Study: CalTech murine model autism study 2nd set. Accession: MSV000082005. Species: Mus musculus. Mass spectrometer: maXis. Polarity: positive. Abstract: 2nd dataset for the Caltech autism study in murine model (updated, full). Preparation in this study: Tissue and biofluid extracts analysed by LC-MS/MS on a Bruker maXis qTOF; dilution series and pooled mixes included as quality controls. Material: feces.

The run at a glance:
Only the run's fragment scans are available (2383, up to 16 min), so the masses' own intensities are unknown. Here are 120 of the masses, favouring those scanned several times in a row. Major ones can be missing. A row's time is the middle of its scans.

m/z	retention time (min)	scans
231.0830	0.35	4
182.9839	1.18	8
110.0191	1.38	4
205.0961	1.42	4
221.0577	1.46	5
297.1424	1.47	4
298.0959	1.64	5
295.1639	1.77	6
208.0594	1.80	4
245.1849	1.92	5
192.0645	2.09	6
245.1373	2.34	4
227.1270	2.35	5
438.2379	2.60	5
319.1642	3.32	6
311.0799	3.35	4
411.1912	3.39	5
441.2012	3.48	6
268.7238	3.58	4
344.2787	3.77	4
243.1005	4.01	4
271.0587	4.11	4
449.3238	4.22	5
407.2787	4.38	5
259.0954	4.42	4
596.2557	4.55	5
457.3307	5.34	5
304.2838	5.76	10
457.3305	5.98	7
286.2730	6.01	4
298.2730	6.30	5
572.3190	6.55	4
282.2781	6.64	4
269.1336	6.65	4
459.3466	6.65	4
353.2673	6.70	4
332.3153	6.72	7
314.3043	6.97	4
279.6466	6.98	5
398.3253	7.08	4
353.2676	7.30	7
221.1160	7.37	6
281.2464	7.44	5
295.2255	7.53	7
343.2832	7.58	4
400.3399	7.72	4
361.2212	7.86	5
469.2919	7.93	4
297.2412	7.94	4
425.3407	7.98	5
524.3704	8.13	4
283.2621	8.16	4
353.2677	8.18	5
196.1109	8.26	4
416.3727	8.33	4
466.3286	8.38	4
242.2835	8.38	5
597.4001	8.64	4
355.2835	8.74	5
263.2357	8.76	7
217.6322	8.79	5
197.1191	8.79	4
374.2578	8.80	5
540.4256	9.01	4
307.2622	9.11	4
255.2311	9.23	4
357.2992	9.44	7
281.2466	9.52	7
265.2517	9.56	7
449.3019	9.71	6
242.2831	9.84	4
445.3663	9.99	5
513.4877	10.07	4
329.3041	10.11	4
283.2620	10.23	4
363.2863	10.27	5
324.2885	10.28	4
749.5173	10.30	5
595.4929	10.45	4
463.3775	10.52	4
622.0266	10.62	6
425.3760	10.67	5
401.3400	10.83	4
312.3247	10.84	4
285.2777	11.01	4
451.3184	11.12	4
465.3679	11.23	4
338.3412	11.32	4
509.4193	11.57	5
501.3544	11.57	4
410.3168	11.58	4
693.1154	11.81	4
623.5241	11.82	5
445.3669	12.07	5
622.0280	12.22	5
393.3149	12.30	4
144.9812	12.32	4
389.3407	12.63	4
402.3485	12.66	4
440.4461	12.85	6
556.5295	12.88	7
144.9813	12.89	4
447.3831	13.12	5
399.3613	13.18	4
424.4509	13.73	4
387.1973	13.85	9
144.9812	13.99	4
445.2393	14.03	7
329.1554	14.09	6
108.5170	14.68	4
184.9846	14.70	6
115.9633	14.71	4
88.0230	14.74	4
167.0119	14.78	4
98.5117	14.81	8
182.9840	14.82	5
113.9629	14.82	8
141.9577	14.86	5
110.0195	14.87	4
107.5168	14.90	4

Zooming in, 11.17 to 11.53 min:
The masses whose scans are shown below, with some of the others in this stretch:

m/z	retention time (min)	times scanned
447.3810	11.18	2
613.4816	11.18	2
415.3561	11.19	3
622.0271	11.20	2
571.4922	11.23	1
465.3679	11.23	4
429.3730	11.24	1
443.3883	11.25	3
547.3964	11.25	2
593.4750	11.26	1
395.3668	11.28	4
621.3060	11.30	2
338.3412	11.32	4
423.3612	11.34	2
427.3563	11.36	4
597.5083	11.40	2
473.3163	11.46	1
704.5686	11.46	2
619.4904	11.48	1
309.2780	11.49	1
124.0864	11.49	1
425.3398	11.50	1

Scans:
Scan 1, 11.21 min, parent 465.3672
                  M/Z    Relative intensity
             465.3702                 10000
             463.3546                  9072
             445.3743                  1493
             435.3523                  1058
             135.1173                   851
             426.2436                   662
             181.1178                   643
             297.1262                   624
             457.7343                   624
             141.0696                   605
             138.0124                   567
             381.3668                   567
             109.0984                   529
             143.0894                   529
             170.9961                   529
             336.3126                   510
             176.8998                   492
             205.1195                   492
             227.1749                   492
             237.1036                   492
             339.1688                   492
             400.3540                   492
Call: Ion formula probably C30H50NaO2+. This scan alone may not settle the call.

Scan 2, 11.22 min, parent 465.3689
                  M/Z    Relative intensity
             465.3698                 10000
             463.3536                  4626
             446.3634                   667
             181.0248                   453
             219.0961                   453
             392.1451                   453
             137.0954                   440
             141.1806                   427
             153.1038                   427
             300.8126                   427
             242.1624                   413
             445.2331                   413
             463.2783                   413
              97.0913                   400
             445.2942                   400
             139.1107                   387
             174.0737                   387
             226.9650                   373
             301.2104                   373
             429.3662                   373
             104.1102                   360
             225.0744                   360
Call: Ion formula probably C30H50NaO2+. This scan alone may not settle the call.

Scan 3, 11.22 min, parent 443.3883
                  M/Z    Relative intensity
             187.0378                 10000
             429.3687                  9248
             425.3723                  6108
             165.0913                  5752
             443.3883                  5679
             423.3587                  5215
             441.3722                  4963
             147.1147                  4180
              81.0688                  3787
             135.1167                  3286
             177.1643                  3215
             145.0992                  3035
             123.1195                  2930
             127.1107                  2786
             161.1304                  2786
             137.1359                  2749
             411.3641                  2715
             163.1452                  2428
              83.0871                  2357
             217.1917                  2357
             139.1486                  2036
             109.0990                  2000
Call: The ion is C30H51O2+. This scan alone may not settle the call.

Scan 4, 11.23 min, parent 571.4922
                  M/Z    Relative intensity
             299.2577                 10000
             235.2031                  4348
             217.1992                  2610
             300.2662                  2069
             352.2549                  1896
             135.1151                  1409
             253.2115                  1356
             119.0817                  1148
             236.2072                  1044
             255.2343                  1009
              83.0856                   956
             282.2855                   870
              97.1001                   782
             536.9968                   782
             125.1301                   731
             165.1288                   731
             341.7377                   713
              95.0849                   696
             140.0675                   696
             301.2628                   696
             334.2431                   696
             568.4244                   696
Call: Ion formula probably C34H67O6+.
Ranked candidates for C34H66O6 [M+H]+: 7% 2-(16-hydroxyhexadecanoyloxy)ethyl 16-hydroxyhexadecanoate, O=C(CCCCCCCCCCCCCCCO)OCCOC(=O)CCCCCCCCCCCCCCCO | 4% 1-(16-hydroxyhexadecanoyloxy)ethyl 16-hydroxyhexadecanoate, CC(OC(=O)CCCCCCCCCCCCCCCO)OC(=O)CCCCCCCCCCCCCCCO | 89% none of these

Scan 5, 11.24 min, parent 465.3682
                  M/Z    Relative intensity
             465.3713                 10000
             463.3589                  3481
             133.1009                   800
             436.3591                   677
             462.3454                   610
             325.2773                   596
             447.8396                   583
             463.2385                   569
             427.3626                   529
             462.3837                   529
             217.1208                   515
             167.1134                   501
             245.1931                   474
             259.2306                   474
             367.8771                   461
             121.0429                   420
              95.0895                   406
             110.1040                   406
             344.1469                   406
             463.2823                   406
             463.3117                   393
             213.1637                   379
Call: Ion formula probably C30H50NaO2+. This scan alone may not settle the call.

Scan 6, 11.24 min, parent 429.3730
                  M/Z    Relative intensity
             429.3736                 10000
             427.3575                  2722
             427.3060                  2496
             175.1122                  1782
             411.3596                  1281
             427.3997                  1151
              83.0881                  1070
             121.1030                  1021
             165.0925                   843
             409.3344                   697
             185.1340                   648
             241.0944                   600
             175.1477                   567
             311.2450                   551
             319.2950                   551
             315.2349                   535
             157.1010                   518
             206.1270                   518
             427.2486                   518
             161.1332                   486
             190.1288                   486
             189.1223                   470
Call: Ion formula probably C29H49O2+.

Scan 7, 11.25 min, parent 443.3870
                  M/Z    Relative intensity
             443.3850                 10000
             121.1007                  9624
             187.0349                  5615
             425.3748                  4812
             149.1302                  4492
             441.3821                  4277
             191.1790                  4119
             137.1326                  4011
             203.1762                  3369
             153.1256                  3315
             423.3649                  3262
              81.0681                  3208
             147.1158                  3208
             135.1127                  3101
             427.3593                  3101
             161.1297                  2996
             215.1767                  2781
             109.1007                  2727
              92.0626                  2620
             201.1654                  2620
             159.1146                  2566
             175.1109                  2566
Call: Precursor loses H2O to 425.3748. The ion is C30H51O2+. This scan alone may not settle the call. Much of the strong signal is not assigned to this ion.

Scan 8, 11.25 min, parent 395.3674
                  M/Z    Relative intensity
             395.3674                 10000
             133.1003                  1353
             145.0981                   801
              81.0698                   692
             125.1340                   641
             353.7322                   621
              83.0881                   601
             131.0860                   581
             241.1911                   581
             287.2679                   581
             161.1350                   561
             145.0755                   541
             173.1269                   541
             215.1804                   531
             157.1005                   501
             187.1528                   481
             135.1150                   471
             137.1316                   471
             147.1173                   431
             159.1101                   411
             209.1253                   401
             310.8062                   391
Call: Ion formula probably C29H47+. This scan alone may not settle the call.

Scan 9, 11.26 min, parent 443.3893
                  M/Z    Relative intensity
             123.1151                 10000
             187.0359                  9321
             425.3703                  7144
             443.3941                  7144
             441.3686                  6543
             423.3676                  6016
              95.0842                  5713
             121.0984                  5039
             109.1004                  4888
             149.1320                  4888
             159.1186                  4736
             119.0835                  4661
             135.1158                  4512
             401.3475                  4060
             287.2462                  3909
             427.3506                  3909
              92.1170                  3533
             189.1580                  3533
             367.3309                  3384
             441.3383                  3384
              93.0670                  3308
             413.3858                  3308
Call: Low-mass fragments fit 149.1320 C11H17+, 135.1158 C10H15+, 109.1004 C8H13+. No formula scored well. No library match.

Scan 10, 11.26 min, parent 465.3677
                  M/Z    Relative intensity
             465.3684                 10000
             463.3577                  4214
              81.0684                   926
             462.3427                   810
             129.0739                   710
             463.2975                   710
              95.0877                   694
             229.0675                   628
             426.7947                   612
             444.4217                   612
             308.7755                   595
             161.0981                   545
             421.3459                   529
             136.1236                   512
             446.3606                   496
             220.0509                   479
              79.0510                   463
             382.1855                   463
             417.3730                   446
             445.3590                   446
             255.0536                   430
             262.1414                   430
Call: Ion formula probably C30H50NaO2+. This scan alone may not settle the call.

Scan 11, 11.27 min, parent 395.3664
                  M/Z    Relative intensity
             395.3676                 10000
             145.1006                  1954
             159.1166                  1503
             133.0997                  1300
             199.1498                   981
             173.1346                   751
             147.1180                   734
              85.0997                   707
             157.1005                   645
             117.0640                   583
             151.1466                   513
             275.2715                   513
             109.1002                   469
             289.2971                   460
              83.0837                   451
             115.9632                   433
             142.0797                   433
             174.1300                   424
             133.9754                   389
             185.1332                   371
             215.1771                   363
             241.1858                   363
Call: The ion is C29H47+.

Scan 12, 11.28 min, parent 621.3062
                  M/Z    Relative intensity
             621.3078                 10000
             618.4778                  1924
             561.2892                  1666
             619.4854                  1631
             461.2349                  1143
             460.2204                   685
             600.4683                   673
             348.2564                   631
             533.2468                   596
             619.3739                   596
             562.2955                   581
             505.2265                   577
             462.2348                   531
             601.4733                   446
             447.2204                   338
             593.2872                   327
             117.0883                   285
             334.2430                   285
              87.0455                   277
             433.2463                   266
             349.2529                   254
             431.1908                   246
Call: Ion formula probably C37H41N4O5+. This scan alone may not settle the call.

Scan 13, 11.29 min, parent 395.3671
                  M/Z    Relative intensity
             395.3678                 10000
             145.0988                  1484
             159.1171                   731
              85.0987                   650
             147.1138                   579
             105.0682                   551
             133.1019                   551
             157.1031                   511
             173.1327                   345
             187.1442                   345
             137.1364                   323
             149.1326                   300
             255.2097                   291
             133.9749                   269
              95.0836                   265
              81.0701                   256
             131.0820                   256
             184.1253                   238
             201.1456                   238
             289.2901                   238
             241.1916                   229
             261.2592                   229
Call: The ion is C29H47+. This scan alone may not settle the call.

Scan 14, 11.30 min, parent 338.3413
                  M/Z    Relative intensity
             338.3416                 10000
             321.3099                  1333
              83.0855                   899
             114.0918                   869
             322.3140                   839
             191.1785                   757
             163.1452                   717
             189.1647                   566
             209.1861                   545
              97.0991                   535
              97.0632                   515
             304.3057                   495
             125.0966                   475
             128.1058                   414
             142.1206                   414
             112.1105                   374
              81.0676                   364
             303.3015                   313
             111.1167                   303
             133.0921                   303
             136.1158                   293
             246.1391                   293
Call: The ion is C22H44NO+.

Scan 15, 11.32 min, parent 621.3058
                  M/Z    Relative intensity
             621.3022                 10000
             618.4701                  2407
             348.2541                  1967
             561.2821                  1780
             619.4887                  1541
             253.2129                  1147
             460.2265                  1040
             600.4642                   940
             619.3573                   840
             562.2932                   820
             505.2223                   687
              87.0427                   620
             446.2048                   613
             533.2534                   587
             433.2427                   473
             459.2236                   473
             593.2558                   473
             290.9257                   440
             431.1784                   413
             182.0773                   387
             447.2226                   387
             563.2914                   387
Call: Precursor loses C2H4O2 to 561.2821. Ion formula probably C37H41N4O5+. This scan alone may not settle the call.

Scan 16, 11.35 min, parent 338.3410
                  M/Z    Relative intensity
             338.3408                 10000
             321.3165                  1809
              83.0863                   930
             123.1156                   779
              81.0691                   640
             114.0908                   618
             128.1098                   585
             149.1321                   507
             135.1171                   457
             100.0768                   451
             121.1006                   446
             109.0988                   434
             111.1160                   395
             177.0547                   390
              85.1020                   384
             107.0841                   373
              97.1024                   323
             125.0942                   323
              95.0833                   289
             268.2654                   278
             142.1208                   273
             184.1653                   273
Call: The ion is C22H44NO+. This scan alone may not settle the call.

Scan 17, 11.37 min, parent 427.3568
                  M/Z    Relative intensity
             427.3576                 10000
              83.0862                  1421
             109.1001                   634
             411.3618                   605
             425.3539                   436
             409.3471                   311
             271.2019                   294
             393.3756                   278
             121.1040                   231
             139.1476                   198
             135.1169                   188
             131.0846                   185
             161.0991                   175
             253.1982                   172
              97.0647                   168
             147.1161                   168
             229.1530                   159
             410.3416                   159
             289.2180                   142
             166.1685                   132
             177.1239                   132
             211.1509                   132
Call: The ion is C29H47O2+.
Ranked candidates: 29% CC(=CCC(C)C1CC1C)C1CCC2C3CCC4CC(=O)CCC4(C)C3CC(O)C12C as [M+H]+ | 7% CC1(C)CCC2(C)CCC3=C(C(=O)CC4C3(C)CCC3C(C)(C)C(O)CCC43C)C2C1 as [M+H]+ | 3% aragusterol B, CC(CCC(C)(O)C1CCC2C3CCC4CC(=O)CCC4(C)C3CC(O)C21C)C1CC1C as [M+H-H2O]+ | 61% none of these

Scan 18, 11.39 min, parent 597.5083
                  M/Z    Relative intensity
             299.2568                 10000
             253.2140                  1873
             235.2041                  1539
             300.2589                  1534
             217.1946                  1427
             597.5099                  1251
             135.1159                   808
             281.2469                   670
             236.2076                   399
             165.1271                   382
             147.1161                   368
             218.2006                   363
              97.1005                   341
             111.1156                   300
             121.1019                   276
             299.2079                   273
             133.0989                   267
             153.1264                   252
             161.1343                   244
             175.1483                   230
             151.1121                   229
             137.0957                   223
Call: Ion formula probably C36H69O6+.

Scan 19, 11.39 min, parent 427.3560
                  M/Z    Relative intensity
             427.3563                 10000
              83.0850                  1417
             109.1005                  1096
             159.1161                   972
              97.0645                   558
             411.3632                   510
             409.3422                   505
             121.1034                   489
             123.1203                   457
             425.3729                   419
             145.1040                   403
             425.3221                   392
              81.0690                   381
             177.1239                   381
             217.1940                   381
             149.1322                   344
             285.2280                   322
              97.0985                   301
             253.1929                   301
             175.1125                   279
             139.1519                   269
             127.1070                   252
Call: The ion is C29H47O2+.

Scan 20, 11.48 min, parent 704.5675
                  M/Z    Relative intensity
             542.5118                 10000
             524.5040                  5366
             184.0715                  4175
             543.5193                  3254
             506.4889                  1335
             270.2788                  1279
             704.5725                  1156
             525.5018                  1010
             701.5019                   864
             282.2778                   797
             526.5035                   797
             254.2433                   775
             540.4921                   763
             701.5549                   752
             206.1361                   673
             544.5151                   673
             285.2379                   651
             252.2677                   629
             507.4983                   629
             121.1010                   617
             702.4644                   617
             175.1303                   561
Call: Precursor loses C6H10O5 to 542.5118, C6H12O6 to 524.5040. Low-mass fragments fit 121.1010 C9H13+. No formula scored well. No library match.

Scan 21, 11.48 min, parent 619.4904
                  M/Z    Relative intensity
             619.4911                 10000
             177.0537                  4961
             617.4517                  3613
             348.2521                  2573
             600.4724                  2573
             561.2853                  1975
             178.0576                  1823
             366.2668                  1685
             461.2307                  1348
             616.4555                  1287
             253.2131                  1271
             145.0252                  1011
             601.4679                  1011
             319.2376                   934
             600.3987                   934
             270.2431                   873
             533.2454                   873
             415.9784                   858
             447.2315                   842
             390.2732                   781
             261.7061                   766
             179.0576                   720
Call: Ion formula probably C38H67O6+.

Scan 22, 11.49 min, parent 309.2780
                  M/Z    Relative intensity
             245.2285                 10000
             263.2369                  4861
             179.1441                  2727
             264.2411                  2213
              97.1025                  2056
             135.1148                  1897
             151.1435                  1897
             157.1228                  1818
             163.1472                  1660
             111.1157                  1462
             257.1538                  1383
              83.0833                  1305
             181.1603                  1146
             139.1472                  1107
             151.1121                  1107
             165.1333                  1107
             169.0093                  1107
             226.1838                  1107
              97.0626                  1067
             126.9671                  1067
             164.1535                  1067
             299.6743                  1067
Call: Precursor loses C2H6O to 263.2369. The ion is C20H37O2+. This scan alone may not settle the call.

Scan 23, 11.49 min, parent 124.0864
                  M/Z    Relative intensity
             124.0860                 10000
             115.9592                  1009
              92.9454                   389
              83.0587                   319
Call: The ion is C6H10N3+. This scan alone may not settle the call.

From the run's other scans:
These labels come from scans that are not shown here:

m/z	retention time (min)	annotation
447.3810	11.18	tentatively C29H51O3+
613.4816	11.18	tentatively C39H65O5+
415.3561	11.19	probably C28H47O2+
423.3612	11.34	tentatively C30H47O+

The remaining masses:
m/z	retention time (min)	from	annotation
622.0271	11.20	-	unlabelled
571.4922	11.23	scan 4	tentatively C34H67O6+
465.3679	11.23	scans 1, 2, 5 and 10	tentatively C30H50NaO2+
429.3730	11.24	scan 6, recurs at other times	tentatively C29H49O2+ (perhaps background, or a peak's tail)
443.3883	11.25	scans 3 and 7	probably C30H51O2+
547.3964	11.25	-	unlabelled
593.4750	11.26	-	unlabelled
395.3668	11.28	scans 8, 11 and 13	tentatively C29H47+
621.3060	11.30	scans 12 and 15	tentatively C37H41N4O5+
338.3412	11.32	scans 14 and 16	probably C22H44NO+
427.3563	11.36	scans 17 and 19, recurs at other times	C29H47O2+ (perhaps background, or a peak's tail)
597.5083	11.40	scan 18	tentatively C36H69O6+
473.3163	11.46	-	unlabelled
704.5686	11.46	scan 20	unlabelled
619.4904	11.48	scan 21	tentatively C38H67O6+
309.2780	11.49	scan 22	probably C20H37O2+
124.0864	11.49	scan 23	probably C6H10N3+
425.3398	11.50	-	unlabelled